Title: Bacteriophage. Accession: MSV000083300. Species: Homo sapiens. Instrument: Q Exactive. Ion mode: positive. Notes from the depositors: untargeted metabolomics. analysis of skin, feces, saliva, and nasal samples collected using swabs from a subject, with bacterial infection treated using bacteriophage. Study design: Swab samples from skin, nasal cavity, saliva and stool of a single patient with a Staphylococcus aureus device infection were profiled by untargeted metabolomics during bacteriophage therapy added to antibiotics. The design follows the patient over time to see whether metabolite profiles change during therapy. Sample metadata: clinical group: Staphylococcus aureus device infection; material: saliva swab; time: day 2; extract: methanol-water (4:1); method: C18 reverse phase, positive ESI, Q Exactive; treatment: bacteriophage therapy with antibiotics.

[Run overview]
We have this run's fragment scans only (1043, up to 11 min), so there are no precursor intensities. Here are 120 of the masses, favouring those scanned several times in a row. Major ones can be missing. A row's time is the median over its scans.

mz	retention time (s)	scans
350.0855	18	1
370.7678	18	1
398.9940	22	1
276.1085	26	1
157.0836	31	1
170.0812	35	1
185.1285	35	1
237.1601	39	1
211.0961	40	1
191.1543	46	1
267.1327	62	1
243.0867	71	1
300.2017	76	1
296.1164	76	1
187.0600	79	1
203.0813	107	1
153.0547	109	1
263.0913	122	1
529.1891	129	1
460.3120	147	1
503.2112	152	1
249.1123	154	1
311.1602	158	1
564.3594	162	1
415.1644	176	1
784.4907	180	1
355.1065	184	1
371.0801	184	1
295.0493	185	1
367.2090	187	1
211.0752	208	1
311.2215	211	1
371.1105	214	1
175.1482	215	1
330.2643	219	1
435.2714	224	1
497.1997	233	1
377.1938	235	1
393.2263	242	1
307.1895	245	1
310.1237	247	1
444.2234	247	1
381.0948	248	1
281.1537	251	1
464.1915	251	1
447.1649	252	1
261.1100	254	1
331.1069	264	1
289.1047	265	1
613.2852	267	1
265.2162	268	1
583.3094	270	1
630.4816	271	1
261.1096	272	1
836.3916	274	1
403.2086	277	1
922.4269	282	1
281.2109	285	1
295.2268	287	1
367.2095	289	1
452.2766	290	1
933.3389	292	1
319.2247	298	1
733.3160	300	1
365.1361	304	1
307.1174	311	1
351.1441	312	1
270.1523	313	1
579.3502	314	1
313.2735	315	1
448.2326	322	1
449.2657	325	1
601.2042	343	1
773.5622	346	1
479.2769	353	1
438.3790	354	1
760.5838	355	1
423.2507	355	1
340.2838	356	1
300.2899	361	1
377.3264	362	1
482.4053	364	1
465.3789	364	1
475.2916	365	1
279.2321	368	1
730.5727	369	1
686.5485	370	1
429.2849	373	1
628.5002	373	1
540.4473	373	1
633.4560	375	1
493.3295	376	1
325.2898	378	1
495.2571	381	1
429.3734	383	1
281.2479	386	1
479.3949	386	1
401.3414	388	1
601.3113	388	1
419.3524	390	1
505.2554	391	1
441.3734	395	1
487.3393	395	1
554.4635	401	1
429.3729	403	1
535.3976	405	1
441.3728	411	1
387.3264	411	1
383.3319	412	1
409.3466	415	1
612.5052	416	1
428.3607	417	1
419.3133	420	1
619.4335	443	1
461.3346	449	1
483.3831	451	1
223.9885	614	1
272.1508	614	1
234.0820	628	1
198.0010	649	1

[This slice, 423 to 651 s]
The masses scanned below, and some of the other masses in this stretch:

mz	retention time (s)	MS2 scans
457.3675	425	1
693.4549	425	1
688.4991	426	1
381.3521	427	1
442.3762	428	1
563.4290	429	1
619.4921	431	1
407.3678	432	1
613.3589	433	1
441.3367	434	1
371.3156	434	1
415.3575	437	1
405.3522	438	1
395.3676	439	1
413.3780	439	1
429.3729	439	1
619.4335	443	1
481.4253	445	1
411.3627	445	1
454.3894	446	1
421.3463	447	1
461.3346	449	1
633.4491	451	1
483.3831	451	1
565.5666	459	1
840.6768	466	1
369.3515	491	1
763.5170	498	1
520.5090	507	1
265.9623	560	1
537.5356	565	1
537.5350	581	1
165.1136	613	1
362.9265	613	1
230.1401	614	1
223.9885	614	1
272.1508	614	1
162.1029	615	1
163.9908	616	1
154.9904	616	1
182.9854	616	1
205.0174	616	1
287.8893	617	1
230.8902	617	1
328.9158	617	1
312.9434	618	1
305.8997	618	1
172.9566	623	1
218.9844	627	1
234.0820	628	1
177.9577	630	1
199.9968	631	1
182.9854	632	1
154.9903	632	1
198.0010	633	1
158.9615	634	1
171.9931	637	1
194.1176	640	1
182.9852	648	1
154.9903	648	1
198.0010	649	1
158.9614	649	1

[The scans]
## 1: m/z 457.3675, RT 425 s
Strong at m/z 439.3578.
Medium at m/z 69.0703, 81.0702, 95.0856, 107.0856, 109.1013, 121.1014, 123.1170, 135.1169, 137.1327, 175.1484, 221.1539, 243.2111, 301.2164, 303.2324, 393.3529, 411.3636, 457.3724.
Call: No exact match. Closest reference: Maslinic acid, CC1(C)CCC2(C(=O)O)CCC3(C)C(=CCC4C5(C)CC(O)C(O)C(C)(C)C5CCC43C)C2C1 ([M+H-H2O]+ 455.3520), shifted by +2.0157 (+H2). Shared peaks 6, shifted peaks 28. Ion formula C30H49O3+. The link is tentative.
Peak formulas, by exact mass: 81.0702 = C6H9+; 95.0856 = C7H11+; 107.0856 = C8H11+; 109.1013 = C8H13+; 121.1014 = C9H13+; 123.1170 = C9H15+; 135.1169 = C10H15+; 137.1327 = C10H17+; 175.1484 = C13H19+; 243.2111 = C18H27+; 301.2164 = C20H29O2+; 303.2324 = C20H31O2+; 393.3529 = C29H45+; 411.3636 = C29H47O+; 439.3578 = C30H47O2+; 457.3724 = precursor

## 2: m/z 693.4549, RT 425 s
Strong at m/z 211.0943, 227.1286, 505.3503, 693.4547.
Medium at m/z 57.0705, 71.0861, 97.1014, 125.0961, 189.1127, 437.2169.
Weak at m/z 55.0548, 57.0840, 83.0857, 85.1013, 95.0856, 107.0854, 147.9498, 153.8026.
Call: Ion formula probably C37H66NaO10+.
Peak formulas, by exact mass: 55.0548 = C4H7+; 57.0705 = C4H9+; 71.0861 = C5H11+; 83.0857 = C6H11+; 85.1013 = C6H13+; 95.0856 = C7H11+; 97.1014 = C7H13+; 107.0854 = C8H11+; 125.0961 = C8H13O+; 189.1127 = C9H17O4+; 211.0943 = C9H16NaO4+; 227.1286 = C12H19O4+; 505.3503 = C28H50NaO6+; 693.4547 = precursor

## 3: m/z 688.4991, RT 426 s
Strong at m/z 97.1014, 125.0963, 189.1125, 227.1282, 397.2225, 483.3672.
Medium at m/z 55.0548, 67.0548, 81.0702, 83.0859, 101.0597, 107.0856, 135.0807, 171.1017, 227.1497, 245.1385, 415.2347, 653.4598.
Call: Ion formula probably C37H70NO10+.
Peak formulas, by exact mass: 55.0548 = C4H7+; 67.0548 = C5H7+; 81.0702 = C6H9+; 83.0859 = C6H11+; 97.1014 = C7H13+; 101.0597 = C5H9O2+; 107.0856 = C8H11+; 125.0963 = C8H13O+; 135.0807 = C9H11O+; 171.1017 = C9H15O3+; 189.1125 = C9H17O4+; 227.1282 = C12H19O4+; 245.1385 = C12H21O5+; 415.2347 = C21H35O8+; 483.3672 = C28H51O6+

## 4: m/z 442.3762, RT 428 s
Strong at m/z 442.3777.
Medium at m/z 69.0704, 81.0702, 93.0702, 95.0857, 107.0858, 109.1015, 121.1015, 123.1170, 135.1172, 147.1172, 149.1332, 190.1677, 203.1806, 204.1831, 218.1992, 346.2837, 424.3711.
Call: Ion formula C30H49O2+; adduct and structure open. Class: Prenol lipids. The selected precursor is its M+1 isotope peak.

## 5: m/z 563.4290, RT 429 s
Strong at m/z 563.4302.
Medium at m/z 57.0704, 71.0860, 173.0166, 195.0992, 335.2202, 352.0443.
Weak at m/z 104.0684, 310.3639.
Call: Ion formula probably C32H60NaO6+.
Peak formulas, by exact mass: 57.0704 = C4H9+; 71.0860 = C5H11+; 195.0992 = C9H16NaO3+; 335.2202 = C18H32NaO4+; 563.4302 = precursor
Structure candidates for C32H60O6 [M+Na]+, most likely first: CCCCCCCCC(=O)OCC(C)(COC(=O)CCCCCCCC)COC(=O)CCCCCCCC: 0.43; other: 0.57

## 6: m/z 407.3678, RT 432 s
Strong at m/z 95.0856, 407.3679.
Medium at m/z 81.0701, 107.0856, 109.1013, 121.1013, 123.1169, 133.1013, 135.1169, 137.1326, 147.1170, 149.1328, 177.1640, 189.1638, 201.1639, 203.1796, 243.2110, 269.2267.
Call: Ion formula C30H47+; adduct and structure open.
Peak formulas, by exact mass: 81.0701 = C6H9+; 95.0856 = C7H11+; 107.0856 = C8H11+; 109.1013 = C8H13+; 121.1013 = C9H13+; 123.1169 = C9H15+; 133.1013 = C10H13+; 135.1169 = C10H15+; 137.1326 = C10H17+; 147.1170 = C11H15+; 149.1328 = C11H17+; 177.1640 = C13H21+; 189.1638 = C14H21+; 201.1639 = C15H21+; 203.1796 = C15H23+; 243.2110 = C18H27+; 269.2267 = C20H29+; 407.3679 = precursor

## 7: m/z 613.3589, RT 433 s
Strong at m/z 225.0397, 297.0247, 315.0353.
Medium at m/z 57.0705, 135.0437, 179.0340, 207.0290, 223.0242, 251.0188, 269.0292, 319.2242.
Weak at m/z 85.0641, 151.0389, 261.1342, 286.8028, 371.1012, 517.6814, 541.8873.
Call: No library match. Formula candidates: C32H53O11+ 0.73. If right, neutral C32H52O11, [M+H]+. Assuming C32H53O11+: fragments: 315.0353 C12H11O10+, 297.0247 C12H9O9+, 269.0292 C11H9O8+, 251.0188 C11H7O7+, 225.0397 C10H9O6+, 223.0242 C10H7O6+, 207.0290 C10H7O5+, 179.0340 C9H7O4+, 151.0389 C8H7O3+, 135.0437 C8H7O2+, 57.0705 C4H9+.

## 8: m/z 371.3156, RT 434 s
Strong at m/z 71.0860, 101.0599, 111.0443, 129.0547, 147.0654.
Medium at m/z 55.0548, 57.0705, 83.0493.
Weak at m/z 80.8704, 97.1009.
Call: Neutral formula C22H42O4 ([M+H]+); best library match Di(2-ethylhexyl) adipate, SMILES CCCCC(CC)COC(=O)CCCCC(=O)OCC(CC)CCCC. Compound class: Lipids and lipid-like molecules / Fatty Acyls.
Peak formulas, by exact mass: 55.0548 = C4H7+; 57.0705 = C4H9+ from *CCCC; 71.0860 = C5H11+; 83.0493 = C5H7O+; 101.0599 = C5H9O2+; 111.0443 = C6H7O2+; 129.0547 = C6H9O3+; 147.0654 = C6H11O4+

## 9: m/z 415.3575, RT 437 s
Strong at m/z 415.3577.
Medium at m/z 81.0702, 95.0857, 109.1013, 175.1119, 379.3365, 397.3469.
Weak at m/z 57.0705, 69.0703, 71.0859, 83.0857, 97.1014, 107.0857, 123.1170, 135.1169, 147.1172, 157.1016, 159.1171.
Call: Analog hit: cholestan-6-oxo-3,5-diol (LMST01010126) | CC(C)CCCC(C)C1CCC2C3CC(=O)C4(O)CC(O)CCC4(C)C3CCC12C | [M+H-H2O]+ | delta +14.0157 | +CH2. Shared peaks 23, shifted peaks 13. Ion formula C28H47O2+. Reads as one more CH2 (methylated form or homolog). Treat the relationship as a lead only.
Peak formulas, by exact mass: 57.0705 = C4H9+; 69.0703 = C5H9+; 71.0859 = C5H11+; 81.0702 = C6H9+; 83.0857 = C6H11+; 95.0857 = C7H11+; 97.1014 = C7H13+; 107.0857 = C8H11+; 109.1013 = C8H13+; 123.1170 = C9H15+; 135.1169 = C10H15+; 147.1172 = C11H15+; 157.1016 = C12H13+; 159.1171 = C12H15+; 175.1119 = C12H15O+; 379.3365 = C28H43+; 397.3469 = C28H45O+; 415.3577 = precursor

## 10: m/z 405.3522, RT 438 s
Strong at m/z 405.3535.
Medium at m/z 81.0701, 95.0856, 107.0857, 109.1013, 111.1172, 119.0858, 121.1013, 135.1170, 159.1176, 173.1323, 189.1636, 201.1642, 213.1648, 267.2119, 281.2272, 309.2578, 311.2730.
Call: Ion formula C30H45+; adduct and structure open. This scan alone may not settle the call.
Peak formulas, by exact mass: 81.0701 = C6H9+; 95.0856 = C7H11+; 107.0857 = C8H11+; 109.1013 = C8H13+; 111.1172 = C8H15+; 119.0858 = C9H11+; 121.1013 = C9H13+; 135.1170 = C10H15+; 159.1176 = C12H15+; 173.1323 = C13H17+; 189.1636 = C14H21+; 201.1642 = C15H21+; 213.1648 = C16H21+; 267.2119 = C20H27+; 281.2272 = C21H29+; 309.2578 = C23H33+; 311.2730 = C23H35+; 405.3535 = precursor
Structure candidates for C30H48O2 [M+H-2H2O]+, most likely first: Ganodermadiol, CC(=CCCC(C)C1CCC2(C)C3=CCC4C(C)(CCC(O)C4(C)C)C3=CCC12C)CO: 0.10; other: 0.90

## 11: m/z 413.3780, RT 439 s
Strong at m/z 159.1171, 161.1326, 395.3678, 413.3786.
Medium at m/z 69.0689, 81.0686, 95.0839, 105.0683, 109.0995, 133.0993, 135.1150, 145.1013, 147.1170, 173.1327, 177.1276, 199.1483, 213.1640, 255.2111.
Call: Ion formula C29H49O+; adduct and structure open. Class: Steroids and steroid derivatives.
Peak formulas, by exact mass: 145.1013 = C11H13+; 147.1170 = C11H15+; 159.1171 = C12H15+; 161.1326 = C12H17+; 173.1327 = C13H17+; 177.1276 = C12H17O+; 199.1483 = C15H19+; 213.1640 = C16H21+; 255.2111 = C19H27+; 395.3678 = C29H47+; 413.3786 = precursor

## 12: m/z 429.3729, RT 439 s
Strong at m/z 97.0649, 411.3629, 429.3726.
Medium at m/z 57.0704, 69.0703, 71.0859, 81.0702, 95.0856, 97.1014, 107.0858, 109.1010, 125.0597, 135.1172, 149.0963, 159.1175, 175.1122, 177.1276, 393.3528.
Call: Likely formula C29H48O2 ([M+H]+, ion C29H49O2+). Class: Steroids and steroid derivatives.
Peak formulas, by exact mass: 57.0704 = C4H9+; 69.0703 = C5H9+; 71.0859 = C5H11+; 81.0702 = C6H9+; 95.0856 = C7H11+; 97.0649 = C6H9O+; 97.1014 = C7H13+; 107.0858 = C8H11+; 109.1010 = C8H13+; 125.0597 = C7H9O2+; 135.1172 = C10H15+; 149.0963 = C10H13O+; 159.1175 = C12H15+; 175.1122 = C12H15O+; 177.1276 = C12H17O+; 393.3528 = C29H45+; 411.3629 = C29H47O+; 429.3726 = precursor

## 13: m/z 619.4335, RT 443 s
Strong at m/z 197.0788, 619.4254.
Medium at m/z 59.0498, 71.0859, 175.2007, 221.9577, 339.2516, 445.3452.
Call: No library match. Formula candidates: C38H60NaO5+ 0.11. By mass alone: 71.0859 C5H11+, 59.0498 C3H7O+.

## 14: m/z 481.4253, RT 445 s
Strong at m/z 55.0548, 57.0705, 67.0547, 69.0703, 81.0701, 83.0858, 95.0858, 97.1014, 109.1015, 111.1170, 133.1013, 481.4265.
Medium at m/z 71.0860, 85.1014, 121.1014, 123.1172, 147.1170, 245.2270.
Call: Ion formula probably C30H57O4+. The call may need more than this one scan.
Peak formulas, by exact mass: 55.0548 = C4H7+; 57.0705 = C4H9+; 67.0547 = C5H7+; 69.0703 = C5H9+; 71.0860 = C5H11+; 81.0701 = C6H9+; 83.0858 = C6H11+; 85.1014 = C6H13+; 95.0858 = C7H11+; 97.1014 = C7H13+; 109.1015 = C8H13+; 111.1170 = C8H15+; 121.1014 = C9H13+; 123.1172 = C9H15+; 133.1013 = C10H13+; 147.1170 = C11H15+; 245.2270 = C18H29+; 481.4265 = precursor

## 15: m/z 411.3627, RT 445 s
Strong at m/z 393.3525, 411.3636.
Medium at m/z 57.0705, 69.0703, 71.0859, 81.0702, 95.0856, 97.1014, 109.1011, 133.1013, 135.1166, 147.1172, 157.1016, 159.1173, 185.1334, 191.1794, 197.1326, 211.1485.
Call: Ion formula C29H47O+; adduct and structure open. Class: Steroids and steroid derivatives.
Peak formulas, by exact mass: 57.0705 = C4H9+; 69.0703 = C5H9+; 71.0859 = C5H11+; 81.0702 = C6H9+; 95.0856 = C7H11+; 97.1014 = C7H13+; 109.1011 = C8H13+; 133.1013 = C10H13+; 135.1166 = C10H15+; 147.1172 = C11H15+; 157.1016 = C12H13+; 159.1173 = C12H15+; 185.1334 = C14H17+; 191.1794 = C14H23+; 197.1326 = C15H17+; 211.1485 = C16H19+; 393.3525 = C29H45+; 411.3636 = precursor

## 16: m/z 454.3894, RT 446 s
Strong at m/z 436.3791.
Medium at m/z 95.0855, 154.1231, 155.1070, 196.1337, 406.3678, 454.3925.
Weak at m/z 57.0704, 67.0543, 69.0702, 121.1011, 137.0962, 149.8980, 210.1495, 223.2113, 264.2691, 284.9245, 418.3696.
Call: Ion formula C27H52NO4+; adduct and structure open.
Peak formulas, by exact mass: 95.0855 = C7H11+; 154.1231 = C9H16NO+; 155.1070 = C9H15O2+; 196.1337 = C11H18NO2+; 406.3678 = C26H48NO2+; 418.3696 = C27H48NO2+; 436.3791 = C27H50NO3+; 454.3925 = precursor

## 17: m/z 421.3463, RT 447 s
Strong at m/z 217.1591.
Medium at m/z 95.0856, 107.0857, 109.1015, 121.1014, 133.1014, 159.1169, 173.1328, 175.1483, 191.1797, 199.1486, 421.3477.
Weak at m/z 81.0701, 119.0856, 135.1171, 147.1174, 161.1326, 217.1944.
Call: Ion formula C30H45O+; adduct and structure open.
Peak formulas, by exact mass: 81.0701 = C6H9+; 95.0856 = C7H11+; 107.0857 = C8H11+; 109.1015 = C8H13+; 119.0856 = C9H11+; 121.1014 = C9H13+; 133.1014 = C10H13+; 135.1171 = C10H15+; 147.1174 = C11H15+; 159.1169 = C12H15+; 161.1326 = C12H17+; 173.1328 = C13H17+; 175.1483 = C13H19+; 191.1797 = C14H23+; 199.1486 = C15H19+; 217.1591 = C15H21O+; 217.1944 = C16H25+; 421.3477 = precursor

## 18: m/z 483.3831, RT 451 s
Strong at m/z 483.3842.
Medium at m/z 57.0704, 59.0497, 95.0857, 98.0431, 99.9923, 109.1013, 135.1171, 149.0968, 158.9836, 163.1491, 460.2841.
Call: Ion formula probably C32H51O3+.
Peak formulas, by exact mass: 57.0704 = C4H9+; 59.0497 = C3H7O+; 95.0857 = C7H11+; 109.1013 = C8H13+; 135.1171 = C10H15+; 149.0968 = C10H13O+; 163.1491 = C12H19+; 483.3842 = precursor
Structure candidates for C32H50O3 [M+H]+, most likely first: CC(C)CC1CCC2(CO)CCC3(C)C(CCC4C5(C)C=C(C=O)C(=O)C(C)(C)C5CCC43C)C12: 0.11; CCC1(C)CCC(C)(C(C)=O)CC1C1=CC(=O)C2C3(C)CCC(=O)C(C)(C)C3CCC2(C)C1(C)C: 0.03; other: 0.86

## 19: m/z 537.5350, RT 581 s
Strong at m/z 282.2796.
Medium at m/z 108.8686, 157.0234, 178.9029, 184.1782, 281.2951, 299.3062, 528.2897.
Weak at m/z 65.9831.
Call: [M+H]+ of C34H68N2O2; probably N-[2-(hexadecanoylamino)ethyl]hexadecanamide, CCCCCCCCCCCCCCCC(=O)NCCNC(=O)CCCCCCCCCCCCCCC or a near isomer. Class: Fatty Acyls.
Peak formulas, by exact mass: 281.2951 = C18H37N2+; 282.2796 = C18H36NO+; 299.3062 = C18H39N2O+

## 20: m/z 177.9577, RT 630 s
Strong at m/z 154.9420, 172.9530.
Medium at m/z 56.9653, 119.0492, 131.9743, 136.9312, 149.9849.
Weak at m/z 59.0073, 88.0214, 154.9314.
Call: Reads as inorganic or metal-containing ion.

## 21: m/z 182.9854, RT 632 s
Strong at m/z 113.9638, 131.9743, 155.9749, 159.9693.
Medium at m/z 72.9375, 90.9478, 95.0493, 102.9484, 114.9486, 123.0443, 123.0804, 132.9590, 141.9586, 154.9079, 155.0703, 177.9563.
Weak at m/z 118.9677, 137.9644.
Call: Likely iron adduct ion: FeC5H7N2O2+.

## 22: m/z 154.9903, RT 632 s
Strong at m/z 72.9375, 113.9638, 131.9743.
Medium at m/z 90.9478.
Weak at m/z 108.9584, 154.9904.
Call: Reads as inorganic or metal-containing ion.

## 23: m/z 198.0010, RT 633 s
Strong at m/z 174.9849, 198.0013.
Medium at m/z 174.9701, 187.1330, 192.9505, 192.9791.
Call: Reads as inorganic or metal-containing ion.

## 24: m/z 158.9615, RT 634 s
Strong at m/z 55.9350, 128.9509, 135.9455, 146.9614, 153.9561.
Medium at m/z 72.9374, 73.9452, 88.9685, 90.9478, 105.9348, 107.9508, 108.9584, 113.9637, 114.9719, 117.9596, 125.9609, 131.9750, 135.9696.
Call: Reads as salt cluster ion.

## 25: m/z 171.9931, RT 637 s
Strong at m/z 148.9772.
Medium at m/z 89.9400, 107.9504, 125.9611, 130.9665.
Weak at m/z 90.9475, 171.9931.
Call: Reads as inorganic or metal-containing ion.

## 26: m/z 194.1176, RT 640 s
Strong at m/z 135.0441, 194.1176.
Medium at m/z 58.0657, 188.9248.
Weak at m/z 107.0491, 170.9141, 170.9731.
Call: Likely formula C11H16NO2 ([M]+, ion C11H16NO2+). Class: Benzene and substituted derivatives.
Peak formulas, by exact mass: 58.0657 = C3H8N+; 107.0491 = C7H7O+; 135.0441 = C8H7O2+; 194.1176 = precursor
Structure candidates for C11H16NO2 [M]+, most likely first: (4-carboxyphenyl)methyl-trimethylazanium, C[N+](C)(C)Cc1ccc(C(=O)O)cc1: 0.58; (3-carboxyphenyl)methyl-trimethylazanium, C[N+](C)(C)Cc1cccc(C(=O)O)c1: 0.03; other: 0.39

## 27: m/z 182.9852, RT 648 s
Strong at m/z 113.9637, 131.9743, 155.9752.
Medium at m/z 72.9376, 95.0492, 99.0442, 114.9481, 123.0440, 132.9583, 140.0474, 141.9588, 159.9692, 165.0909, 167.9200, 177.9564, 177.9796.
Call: Reads as inorganic or metal-containing ion.

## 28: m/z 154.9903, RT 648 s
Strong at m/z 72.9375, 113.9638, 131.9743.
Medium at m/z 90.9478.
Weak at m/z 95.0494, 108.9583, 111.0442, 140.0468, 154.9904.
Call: Reads as inorganic or metal-containing ion.

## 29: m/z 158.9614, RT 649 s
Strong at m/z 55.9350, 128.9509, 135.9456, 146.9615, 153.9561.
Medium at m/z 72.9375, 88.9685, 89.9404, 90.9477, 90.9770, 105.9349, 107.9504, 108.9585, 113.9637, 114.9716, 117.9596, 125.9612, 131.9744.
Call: Reads as salt cluster ion.

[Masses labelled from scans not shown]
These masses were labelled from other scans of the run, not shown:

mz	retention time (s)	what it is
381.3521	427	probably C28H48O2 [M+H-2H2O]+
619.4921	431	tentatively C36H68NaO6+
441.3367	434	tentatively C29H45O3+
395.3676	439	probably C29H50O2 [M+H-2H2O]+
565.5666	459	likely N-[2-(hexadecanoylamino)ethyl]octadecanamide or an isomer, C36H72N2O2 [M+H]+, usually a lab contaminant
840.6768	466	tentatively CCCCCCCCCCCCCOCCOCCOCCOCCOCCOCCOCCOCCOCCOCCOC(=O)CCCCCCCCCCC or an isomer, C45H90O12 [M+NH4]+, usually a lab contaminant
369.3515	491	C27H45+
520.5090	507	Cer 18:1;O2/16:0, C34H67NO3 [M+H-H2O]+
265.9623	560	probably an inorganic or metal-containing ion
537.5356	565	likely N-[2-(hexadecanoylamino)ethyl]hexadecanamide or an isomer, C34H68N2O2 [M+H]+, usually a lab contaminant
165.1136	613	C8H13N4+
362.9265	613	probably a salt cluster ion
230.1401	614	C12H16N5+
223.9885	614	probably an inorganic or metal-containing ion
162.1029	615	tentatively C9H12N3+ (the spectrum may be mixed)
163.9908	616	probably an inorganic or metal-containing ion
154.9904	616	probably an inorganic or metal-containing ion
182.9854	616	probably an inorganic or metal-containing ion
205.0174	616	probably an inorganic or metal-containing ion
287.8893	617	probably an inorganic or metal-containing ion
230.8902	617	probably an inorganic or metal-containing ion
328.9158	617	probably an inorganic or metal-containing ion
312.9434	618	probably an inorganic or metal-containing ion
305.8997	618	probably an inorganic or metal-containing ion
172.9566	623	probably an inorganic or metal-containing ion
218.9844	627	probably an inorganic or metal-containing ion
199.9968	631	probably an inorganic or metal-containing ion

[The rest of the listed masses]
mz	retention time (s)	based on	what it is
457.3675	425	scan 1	C30H49O3+
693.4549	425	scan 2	tentatively C37H66NaO10+
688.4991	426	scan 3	tentatively C37H70NO10+
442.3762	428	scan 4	perhaps an isotope peak of C30H49O2+
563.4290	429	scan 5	tentatively C32H60NaO6+
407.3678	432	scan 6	C30H47+
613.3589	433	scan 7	unknown
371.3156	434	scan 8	putatively Di(2-ethylhexyl) adipate, C22H42O4 [M+H]+, usually a lab contaminant
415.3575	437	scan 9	C28H47O2+
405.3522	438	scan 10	probably C30H45+
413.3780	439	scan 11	C29H49O+
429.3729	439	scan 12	probably C29H48O2 [M+H]+
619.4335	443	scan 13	unknown
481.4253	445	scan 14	tentatively C30H57O4+
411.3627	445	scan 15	C29H47O+
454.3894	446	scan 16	C27H52NO4+
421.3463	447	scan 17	C30H45O+
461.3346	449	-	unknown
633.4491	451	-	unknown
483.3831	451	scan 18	tentatively C32H51O3+
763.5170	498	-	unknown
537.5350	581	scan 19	likely N-[2-(hexadecanoylamino)ethyl]hexadecanamide or an isomer, C34H68N2O2 [M+H]+, usually a lab contaminant
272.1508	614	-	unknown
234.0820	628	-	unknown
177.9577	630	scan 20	probably an inorganic or metal-containing ion
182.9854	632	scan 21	probably an iron adduct ion
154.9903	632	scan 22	probably an inorganic or metal-containing ion
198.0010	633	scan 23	probably an inorganic or metal-containing ion
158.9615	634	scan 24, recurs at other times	probably a salt cluster ion (perhaps background, or a peak's tail)
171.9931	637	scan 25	probably an inorganic or metal-containing ion
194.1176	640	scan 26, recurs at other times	probably C11H16NO2 [M]+ (perhaps background, or a peak's tail)
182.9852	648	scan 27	probably an inorganic or metal-containing ion
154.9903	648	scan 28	probably an inorganic or metal-containing ion
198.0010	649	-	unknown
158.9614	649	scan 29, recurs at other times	probably a salt cluster ion (perhaps background, or a peak's tail)